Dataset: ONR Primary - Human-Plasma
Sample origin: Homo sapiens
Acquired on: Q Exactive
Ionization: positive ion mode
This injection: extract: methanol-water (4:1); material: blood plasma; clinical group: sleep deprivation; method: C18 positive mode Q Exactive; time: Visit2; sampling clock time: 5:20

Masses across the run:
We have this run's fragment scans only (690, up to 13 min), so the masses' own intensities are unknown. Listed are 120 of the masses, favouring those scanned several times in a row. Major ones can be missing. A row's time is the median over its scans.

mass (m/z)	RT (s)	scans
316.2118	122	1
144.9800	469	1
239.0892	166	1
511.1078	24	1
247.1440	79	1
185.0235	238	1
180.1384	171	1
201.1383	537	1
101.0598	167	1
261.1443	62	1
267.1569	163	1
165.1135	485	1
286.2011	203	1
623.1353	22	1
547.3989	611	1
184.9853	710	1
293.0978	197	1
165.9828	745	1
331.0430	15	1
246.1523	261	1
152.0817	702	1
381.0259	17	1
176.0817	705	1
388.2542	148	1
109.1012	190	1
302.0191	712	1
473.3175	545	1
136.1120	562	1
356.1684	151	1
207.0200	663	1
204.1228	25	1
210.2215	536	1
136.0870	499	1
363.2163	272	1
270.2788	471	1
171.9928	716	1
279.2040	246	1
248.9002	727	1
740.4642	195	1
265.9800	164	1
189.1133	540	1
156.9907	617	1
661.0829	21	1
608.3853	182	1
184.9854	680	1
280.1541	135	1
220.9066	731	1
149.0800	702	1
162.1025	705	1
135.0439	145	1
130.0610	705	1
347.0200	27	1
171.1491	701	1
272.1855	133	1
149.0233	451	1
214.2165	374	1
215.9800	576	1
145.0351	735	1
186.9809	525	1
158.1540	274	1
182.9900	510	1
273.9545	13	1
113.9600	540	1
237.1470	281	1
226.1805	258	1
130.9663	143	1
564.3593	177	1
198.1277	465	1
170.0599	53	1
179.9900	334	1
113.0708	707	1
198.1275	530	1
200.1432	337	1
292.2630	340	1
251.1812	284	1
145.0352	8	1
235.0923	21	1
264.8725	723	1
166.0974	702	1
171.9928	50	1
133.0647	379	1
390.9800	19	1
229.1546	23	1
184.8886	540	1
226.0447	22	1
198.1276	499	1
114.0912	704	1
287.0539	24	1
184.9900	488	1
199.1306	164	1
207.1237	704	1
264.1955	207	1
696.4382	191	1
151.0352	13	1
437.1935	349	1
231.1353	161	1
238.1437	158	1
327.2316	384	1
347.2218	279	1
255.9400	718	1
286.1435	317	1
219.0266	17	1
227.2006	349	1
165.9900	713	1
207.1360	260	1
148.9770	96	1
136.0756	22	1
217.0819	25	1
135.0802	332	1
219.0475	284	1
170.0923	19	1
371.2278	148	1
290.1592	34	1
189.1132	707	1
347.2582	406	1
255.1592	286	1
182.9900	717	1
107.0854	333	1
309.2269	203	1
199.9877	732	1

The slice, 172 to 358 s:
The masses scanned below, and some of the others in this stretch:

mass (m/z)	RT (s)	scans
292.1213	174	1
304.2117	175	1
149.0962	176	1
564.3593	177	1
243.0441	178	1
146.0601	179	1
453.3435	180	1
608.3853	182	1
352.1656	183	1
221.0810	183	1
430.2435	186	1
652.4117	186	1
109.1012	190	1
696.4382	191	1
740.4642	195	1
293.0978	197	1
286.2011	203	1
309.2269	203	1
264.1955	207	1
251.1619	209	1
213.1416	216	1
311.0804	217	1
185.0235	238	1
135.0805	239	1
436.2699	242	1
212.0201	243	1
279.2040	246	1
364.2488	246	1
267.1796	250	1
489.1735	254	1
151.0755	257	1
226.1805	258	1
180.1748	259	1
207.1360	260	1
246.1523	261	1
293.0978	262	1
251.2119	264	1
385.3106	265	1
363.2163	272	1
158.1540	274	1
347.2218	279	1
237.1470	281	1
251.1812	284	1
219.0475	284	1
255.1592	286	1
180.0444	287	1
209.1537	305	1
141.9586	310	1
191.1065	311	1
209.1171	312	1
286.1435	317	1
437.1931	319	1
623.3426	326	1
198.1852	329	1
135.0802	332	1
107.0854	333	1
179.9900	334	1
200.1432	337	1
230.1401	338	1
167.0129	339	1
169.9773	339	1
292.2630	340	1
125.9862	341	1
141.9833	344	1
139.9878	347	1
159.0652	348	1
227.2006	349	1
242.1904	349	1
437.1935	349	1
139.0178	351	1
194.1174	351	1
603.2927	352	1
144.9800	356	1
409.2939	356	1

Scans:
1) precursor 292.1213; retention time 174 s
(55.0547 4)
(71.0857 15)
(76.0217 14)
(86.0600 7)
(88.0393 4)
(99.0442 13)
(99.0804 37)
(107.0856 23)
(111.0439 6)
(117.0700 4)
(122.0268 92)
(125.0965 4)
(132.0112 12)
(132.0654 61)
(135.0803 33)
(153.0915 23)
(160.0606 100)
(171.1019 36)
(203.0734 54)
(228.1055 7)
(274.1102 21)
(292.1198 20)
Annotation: Ion C12H22NO5S+, likely [M+H]+ of C12H21NO5S; structure open. Estimated probability 0.93.
Peak assignments:
m/z 71.0857 C5H11+
m/z 76.0217 C2H6NS+
m/z 86.0600 C4H8NO+
m/z 88.0393 C3H6NO2+
m/z 99.0442 C5H7O2+
m/z 99.0804 C6H11O+
m/z 107.0856 C8H11+
m/z 111.0439 C6H7O2+
m/z 117.0700 C9H9+
m/z 122.0268 C3H8NO2S+
m/z 132.0112 C4H6NO2S+
m/z 132.0654 C5H10NO3+
m/z 135.0803 C9H11O+
m/z 153.0915 C9H13O2+
m/z 160.0606 C6H10NO4+
m/z 171.1019 C9H15O3+
m/z 203.0734 C9H15O3S+ (loss of C3H7NO2)
m/z 228.1055 C11H18NO2S+ (loss of CH2O2 + H2O)
m/z 274.1102 C12H20NO4S+ (loss of H2O)
m/z 292.1198 precursor

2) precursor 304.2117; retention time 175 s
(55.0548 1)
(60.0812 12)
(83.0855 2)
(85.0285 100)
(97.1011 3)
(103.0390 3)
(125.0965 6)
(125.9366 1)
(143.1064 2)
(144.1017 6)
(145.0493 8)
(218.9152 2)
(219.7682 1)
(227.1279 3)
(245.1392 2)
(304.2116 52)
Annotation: Level 3: CAR 8:0;O | C15H29NO5 | [M+H]+.
Peak assignments:
m/z 60.0812 C3H10N+
m/z 85.0285 C4H5O2+
m/z 125.0965 C8H13O+
m/z 144.1017 C7H14NO2+
m/z 145.0493 C6H9O4+
m/z 304.2116 precursor

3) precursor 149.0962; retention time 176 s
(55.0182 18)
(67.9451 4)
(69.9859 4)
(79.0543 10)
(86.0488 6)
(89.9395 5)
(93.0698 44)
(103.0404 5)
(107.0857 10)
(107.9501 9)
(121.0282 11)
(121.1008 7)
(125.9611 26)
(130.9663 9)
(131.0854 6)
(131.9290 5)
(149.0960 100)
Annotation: Ion formula C10H13O+; adduct and structure open. Estimated probability 1.00.
Structure candidates for C10H14O2 [M+H-H2O]+, most likely first:
4-cyclohexa-1,5-dien-1-ylbutanoic acid, O=C(O)CCCC1=CCCC=C1 0.04
something else 0.96
Peak assignments:
m/z 55.0182 C3H3O+ (loss of C7H10)
m/z 79.0543 C6H7+ (loss of C4H6O)
m/z 93.0698 C7H9+ (loss of C3H4O)
m/z 107.0857 C8H11+ (loss of C2H2O)
m/z 121.1008 C9H13+ (loss of CO)
m/z 131.0854 C10H11+ (loss of H2O)
m/z 149.0960 precursor

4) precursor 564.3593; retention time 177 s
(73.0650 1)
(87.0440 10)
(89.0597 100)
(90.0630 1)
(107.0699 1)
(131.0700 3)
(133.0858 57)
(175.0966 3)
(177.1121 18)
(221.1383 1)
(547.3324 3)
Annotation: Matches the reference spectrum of dodecaethylene glycol. Formula C24H50O13, ion [M+NH4]+, structure OCCOCCOCCOCCOCCOCCOCCOCCOCCOCCOCCOCCO.
Peak assignments:
m/z 73.0650 C4H9O+
m/z 87.0440 C4H7O2+
m/z 89.0597 C4H9O2+ (*CCOCCO)
m/z 131.0700 C6H11O3+
m/z 133.0858 C6H13O3+ (*CCOCCOCCO)
m/z 175.0966 C8H15O4+
m/z 177.1121 C8H17O4+ (*CCOCCOCCOCCO)
m/z 221.1383 C10H21O5+ (*CCOCCOCCOCCOCCO)
m/z 547.3324 C24H51O13+ (loss of NH3)

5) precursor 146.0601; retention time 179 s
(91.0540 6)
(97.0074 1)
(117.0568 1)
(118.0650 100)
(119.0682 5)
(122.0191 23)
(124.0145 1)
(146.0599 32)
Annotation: Ion formula C9H8NO+; adduct and structure open. Estimated probability 1.00.
Peak assignments:
m/z 91.0540 C7H7+ (loss of C2HNO)
m/z 118.0650 C8H8N+ (loss of CO)
m/z 146.0599 precursor

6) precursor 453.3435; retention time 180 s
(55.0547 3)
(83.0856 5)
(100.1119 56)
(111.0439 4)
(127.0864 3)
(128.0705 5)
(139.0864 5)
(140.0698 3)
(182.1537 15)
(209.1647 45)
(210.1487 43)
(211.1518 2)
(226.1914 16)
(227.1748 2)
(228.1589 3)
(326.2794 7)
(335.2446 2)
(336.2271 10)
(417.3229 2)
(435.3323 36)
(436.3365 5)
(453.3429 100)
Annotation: Ion formula C24H45N4O4+; adduct and structure open. Estimated probability 1.00.
Peak assignments:
m/z 55.0547 C4H7+
m/z 83.0856 C6H11+
m/z 100.1119 C6H14N+
m/z 111.0439 C6H7O2+
m/z 127.0864 C6H11N2O+
m/z 128.0705 C6H10NO2+
m/z 139.0864 C7H11N2O+
m/z 140.0698 C7H10NO2+
m/z 182.1537 C11H20NO+
m/z 209.1647 C12H21N2O+
m/z 210.1487 C12H20NO2+
m/z 226.1914 C12H24N3O+
m/z 227.1748 C12H23N2O2+
m/z 228.1589 C12H22NO3+
m/z 326.2794 C18H36N3O2+
m/z 336.2271 C18H30N3O3+
m/z 435.3323 C24H43N4O3+ (loss of H2O)
m/z 453.3429 precursor

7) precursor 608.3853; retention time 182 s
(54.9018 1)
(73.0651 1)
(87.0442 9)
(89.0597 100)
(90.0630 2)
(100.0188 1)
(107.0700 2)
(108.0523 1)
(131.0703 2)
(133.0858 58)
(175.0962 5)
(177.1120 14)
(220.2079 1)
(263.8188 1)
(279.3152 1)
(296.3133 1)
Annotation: Level 3: C26H54O14 | [M+NH4]+ | HO-PEG13-OH or isomer | OCCOCCOCCOCCOCCOCCOCCOCCOCCOCCOCCOCCOCCO.
Peak assignments:
m/z 73.0651 C4H9O+
m/z 87.0442 C4H7O2+
m/z 89.0597 C4H9O2+
m/z 133.0858 C6H13O3+
m/z 177.1120 C8H17O4+

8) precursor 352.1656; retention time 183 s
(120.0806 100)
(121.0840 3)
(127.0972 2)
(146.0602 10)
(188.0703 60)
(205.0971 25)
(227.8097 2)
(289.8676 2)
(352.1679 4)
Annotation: [M+H]+ of C20H21N3O3: H-phe-trp-oh, NC(Cc1ccccc1)C(=O)NC(Cc1c[nH]c2ccccc12)C(=O)O, or an isomer much like it. Estimated probability 0.99. Likely class: Carboxylic acids and derivatives.
Peak assignments:
m/z 120.0806 C8H10N+
m/z 146.0602 C9H8NO+
m/z 188.0703 C11H10NO2+
m/z 205.0971 C11H13N2O2+
m/z 352.1679 precursor

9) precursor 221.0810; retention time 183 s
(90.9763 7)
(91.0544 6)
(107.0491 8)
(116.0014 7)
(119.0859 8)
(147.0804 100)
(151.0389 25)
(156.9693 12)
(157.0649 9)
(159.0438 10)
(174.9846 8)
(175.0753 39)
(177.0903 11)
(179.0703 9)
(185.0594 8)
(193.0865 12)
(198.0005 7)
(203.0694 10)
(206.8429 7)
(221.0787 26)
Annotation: Ion formula C12H13O4+; adduct and structure open. Estimated probability 1.00.
Peak assignments:
m/z 91.0544 C7H7+
m/z 107.0491 C7H7O+
m/z 119.0859 C9H11+
m/z 147.0804 C10H11O+ (loss of C2H2O3)
m/z 151.0389 C8H7O3+ (loss of C4H6O)
m/z 157.0649 C11H9O+ (loss of CH2O2 + H2O)
m/z 159.0438 C10H7O2+ (loss of C2H6O2)
m/z 175.0753 C11H11O2+ (loss of CH2O2)
m/z 177.0903 C11H13O2+ (loss of CO2)
m/z 179.0703 C10H11O3+ (loss of C2H2O)
m/z 185.0594 C12H9O2+ (loss of 2 H2O)
m/z 193.0865 C11H13O3+ (loss of CO)
m/z 203.0694 C12H11O3+ (loss of H2O)
m/z 221.0787 precursor

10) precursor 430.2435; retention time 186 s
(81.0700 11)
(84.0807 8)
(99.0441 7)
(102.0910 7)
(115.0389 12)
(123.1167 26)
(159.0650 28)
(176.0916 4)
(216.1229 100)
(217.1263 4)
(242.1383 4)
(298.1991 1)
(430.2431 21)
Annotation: Ion formula C21H36NO8+; adduct and structure open. Estimated probability 0.99.
Peak assignments:
m/z 81.0700 C6H9+
m/z 84.0807 C5H10N+
m/z 99.0441 C5H7O2+
m/z 102.0910 C5H12NO+
m/z 115.0389 C5H7O3+
m/z 123.1167 C9H15+
m/z 159.0650 C7H11O4+
m/z 176.0916 C7H14NO4+
m/z 216.1229 C10H18NO4+
m/z 242.1383 C12H20NO4+
m/z 430.2431 precursor

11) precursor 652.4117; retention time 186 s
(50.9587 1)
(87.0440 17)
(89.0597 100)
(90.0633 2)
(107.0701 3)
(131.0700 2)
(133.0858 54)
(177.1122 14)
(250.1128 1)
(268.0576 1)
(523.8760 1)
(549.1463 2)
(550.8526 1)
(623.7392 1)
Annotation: [M+NH4]+ of C28H58O15. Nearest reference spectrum HO-PEG14-OH, OCCOCCOCCOCCOCCOCCOCCOCCOCCOCCOCCOCCOCCOCCO; the fit is partial, so an isomer is as likely.
Peak assignments:
m/z 87.0440 C4H7O2+
m/z 89.0597 C4H9O2+
m/z 131.0700 C6H11O3+
m/z 133.0858 C6H13O3+
m/z 177.1122 C8H17O4+

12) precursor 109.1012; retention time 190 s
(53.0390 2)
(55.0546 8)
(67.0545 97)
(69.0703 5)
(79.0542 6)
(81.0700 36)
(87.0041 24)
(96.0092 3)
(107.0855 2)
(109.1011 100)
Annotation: Ion formula C8H13+; adduct and structure open. Estimated probability 1.00.
Peak assignments:
m/z 55.0546 C4H7+ (loss of C4H6)
m/z 67.0545 C5H7+ (loss of C3H6)
m/z 69.0703 C5H9+ (loss of C3H4)
m/z 79.0542 C6H7+ (loss of C2H6)
m/z 81.0700 C6H9+ (loss of C2H4)
m/z 109.1011 precursor

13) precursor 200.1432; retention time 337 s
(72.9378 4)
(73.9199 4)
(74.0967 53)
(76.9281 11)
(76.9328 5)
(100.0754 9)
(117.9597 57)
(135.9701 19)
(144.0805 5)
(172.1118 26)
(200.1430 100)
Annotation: Ion formula C14H18N+; adduct and structure open. A better scan would help confirm this.

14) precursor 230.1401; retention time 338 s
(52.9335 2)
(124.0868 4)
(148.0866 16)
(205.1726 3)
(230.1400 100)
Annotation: Ion C12H16N5+, likely [M+H]+ of C12H15N5; structure open. Estimated probability 0.77.
Peak assignments:
m/z 124.0868 C6H10N3+
m/z 148.0866 C8H10N3+ (loss of C4H6N2)
m/z 230.1400 precursor

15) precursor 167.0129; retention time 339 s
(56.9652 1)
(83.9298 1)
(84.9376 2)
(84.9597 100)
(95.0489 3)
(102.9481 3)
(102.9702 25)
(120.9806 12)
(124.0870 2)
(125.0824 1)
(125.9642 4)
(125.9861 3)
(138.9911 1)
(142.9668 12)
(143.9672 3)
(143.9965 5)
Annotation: Likely inorganic or metal-containing ion. Estimated probability 0.80.

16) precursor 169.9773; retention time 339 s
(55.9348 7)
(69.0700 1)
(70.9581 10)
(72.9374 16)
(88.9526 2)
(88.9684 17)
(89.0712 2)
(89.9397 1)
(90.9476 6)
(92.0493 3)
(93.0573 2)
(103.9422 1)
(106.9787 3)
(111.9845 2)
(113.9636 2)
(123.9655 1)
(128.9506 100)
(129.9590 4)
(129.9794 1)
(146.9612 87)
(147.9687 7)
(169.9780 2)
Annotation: Likely inorganic or metal-containing ion. Estimated probability 0.80.

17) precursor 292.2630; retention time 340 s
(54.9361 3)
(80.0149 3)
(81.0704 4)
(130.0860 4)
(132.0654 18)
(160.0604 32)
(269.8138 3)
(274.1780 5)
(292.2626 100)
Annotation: No confident formula. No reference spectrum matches.

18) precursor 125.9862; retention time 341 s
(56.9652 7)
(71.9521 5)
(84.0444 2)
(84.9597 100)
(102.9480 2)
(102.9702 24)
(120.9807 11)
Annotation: Reads as calcium adduct ion (CaC3H4NO2+). Estimated probability 0.65.

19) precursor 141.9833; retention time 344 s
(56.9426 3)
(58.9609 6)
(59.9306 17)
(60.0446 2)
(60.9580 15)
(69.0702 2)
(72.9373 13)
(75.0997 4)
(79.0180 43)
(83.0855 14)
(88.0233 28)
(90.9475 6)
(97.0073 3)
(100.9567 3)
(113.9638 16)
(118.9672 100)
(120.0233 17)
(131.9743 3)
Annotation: Low-mass fragments fit 79.0180 C5H3O+. No confident formula. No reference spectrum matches.

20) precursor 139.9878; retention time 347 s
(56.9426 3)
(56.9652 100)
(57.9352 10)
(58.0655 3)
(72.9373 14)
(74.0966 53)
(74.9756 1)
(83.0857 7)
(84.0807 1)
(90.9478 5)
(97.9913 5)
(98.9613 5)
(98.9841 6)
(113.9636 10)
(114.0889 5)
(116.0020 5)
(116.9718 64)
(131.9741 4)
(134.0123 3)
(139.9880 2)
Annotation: Likely inorganic or metal-containing ion. Estimated probability 0.80.

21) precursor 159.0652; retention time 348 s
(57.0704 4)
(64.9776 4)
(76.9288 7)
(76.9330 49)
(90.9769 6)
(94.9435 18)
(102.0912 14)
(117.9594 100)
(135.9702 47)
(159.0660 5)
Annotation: Likely inorganic or metal-containing ion. Estimated probability 0.80.

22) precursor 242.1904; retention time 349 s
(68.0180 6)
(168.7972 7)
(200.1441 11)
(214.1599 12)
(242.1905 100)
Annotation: Ion C17H24N+, likely [M+H]+ of C17H23N; structure open. Estimated probability 0.75.
Structure candidates for C17H23N [M+H]+, most likely first:
C=CCC1NC2(CCCCC2)Cc2ccccc21 0.11
N-cyclohexa-1,3-dien-1-yl-4-ethyl-3-propan-2-ylaniline, CCc1ccc(NC2=CC=CCC2)cc1C(C)C 0.03
something else 0.86
Peak assignments:
m/z 200.1441 C14H18N+ (loss of C3H6)
m/z 214.1599 C15H20N+ (loss of C2H4)
m/z 242.1905 precursor

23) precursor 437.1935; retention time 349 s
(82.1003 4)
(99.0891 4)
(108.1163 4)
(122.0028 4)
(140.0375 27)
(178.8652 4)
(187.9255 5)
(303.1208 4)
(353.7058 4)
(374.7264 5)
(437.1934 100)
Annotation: Tentative composition C24H30NaO6+. A better scan would help confirm this.

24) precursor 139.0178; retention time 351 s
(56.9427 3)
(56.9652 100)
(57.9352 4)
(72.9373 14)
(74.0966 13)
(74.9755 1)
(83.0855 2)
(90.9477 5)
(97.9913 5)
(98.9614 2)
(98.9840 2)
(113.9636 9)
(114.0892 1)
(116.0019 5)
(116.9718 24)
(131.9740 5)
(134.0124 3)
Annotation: Likely inorganic or metal-containing ion. Estimated probability 0.80.

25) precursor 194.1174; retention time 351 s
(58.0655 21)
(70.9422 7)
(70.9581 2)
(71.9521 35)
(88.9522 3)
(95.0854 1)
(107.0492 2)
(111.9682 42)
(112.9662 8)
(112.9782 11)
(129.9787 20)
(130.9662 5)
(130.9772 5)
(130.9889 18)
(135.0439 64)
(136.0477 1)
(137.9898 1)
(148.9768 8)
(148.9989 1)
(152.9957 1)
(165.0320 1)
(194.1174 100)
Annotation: Tentatively (4-carboxyphenyl)methyl-trimethylazanium, C[N+](C)(C)Cc1ccc(C(=O)O)cc1 (C11H16NO2, [M]+).

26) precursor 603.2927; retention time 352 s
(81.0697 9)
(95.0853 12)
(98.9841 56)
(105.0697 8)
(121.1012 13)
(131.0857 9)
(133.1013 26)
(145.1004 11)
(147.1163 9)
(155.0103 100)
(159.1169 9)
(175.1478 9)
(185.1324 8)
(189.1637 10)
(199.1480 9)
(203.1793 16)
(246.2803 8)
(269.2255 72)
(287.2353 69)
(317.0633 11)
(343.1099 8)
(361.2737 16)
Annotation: Tentative composition C29H48O11P+. Estimated probability 0.69.
Peak assignments:
m/z 81.0697 C6H9+
m/z 95.0853 C7H11+
m/z 98.9841 H4O4P+
m/z 105.0697 C8H9+
m/z 121.1012 C9H13+
m/z 131.0857 C10H11+
m/z 133.1013 C10H13+
m/z 145.1004 C11H13+
m/z 147.1163 C11H15+
m/z 155.0103 C3H8O5P+
m/z 159.1169 C12H15+
m/z 175.1478 C13H19+
m/z 185.1324 C14H17+
m/z 189.1637 C14H21+
m/z 199.1480 C15H19+
m/z 203.1793 C15H23+
m/z 269.2255 C20H29+
m/z 317.0633 C9H18O10P+
m/z 361.2737 C23H37O3+

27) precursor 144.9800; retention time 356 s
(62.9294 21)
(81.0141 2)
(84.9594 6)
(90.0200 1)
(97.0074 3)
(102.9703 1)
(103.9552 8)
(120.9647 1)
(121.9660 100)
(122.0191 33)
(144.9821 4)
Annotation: Likely inorganic or metal-containing ion. Estimated probability 0.80.

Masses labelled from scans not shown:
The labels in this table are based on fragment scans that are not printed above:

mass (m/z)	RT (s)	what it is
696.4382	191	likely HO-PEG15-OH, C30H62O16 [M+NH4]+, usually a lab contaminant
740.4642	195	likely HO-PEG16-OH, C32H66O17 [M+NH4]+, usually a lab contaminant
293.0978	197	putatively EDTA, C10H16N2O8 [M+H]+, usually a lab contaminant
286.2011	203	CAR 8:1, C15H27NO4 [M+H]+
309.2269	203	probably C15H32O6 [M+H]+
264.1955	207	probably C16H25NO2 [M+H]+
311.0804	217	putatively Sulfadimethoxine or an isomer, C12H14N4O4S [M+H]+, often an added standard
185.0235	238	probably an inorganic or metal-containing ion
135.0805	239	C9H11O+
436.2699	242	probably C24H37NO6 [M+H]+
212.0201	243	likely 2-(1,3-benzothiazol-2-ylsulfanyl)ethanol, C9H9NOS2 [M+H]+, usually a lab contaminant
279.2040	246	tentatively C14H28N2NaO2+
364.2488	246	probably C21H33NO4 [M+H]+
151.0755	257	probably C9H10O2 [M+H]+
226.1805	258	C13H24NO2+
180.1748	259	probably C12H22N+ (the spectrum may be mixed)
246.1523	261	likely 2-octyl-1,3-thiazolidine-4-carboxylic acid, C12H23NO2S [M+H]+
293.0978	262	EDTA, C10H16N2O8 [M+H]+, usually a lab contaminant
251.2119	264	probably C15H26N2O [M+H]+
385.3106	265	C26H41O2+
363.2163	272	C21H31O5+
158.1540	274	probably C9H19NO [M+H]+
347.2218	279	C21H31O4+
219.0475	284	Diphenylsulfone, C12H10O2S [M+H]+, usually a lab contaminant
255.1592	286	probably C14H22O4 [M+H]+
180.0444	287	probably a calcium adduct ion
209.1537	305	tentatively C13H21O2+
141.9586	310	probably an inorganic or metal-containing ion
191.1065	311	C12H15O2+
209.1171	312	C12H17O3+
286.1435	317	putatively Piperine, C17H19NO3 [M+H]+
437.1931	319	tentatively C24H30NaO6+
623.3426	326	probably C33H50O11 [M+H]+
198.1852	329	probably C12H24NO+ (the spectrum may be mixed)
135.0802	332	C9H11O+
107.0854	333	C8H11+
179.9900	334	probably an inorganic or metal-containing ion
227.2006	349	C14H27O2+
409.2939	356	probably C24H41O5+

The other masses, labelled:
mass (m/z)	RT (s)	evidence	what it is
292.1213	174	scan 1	probably C12H21NO5S [M+H]+
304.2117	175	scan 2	CAR 8:0;O, C15H29NO5 [M+H]+
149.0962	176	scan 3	C10H13O+
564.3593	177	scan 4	putatively dodecaethylene glycol, C24H50O13 [M+NH4]+, usually a lab contaminant
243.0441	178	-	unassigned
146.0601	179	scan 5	C9H8NO+
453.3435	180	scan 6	C24H45N4O4+
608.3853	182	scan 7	tentatively HO-PEG13-OH or an isomer, C26H54O14 [M+NH4]+, usually a lab contaminant
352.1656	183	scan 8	H-phe-trp-oh or an isomer, C20H21N3O3 [M+H]+
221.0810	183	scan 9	C12H13O4+
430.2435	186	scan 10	C21H36NO8+
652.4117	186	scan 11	tentatively HO-PEG14-OH or an isomer, C28H58O15 [M+NH4]+, usually a lab contaminant
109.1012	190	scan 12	C8H13+
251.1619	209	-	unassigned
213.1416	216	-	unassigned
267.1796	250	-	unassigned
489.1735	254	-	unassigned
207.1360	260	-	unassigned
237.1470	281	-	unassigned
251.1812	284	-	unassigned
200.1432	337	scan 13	probably C14H18N+
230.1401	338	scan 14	probably C12H15N5 [M+H]+
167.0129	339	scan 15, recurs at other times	probably an inorganic or metal-containing ion (perhaps background, or a peak's tail)
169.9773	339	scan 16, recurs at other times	probably an inorganic or metal-containing ion (perhaps background, or a peak's tail)
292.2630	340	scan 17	unassigned
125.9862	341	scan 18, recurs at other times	probably a calcium adduct ion (perhaps background, or a peak's tail)
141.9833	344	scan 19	unassigned
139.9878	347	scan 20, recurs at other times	probably an inorganic or metal-containing ion (perhaps background, or a peak's tail)
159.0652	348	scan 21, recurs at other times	probably an inorganic or metal-containing ion (perhaps background, or a peak's tail)
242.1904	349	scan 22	probably C17H23N [M+H]+
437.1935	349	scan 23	tentatively C24H30NaO6+
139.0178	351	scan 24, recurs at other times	probably an inorganic or metal-containing ion (perhaps background, or a peak's tail)
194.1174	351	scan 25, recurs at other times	tentatively (4-carboxyphenyl)methyl-trimethylazanium, C11H16NO2 [M]+, usually a lab contaminant (perhaps background, or a peak's tail)
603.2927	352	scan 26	tentatively C29H48O11P+
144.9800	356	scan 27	probably an inorganic or metal-containing ion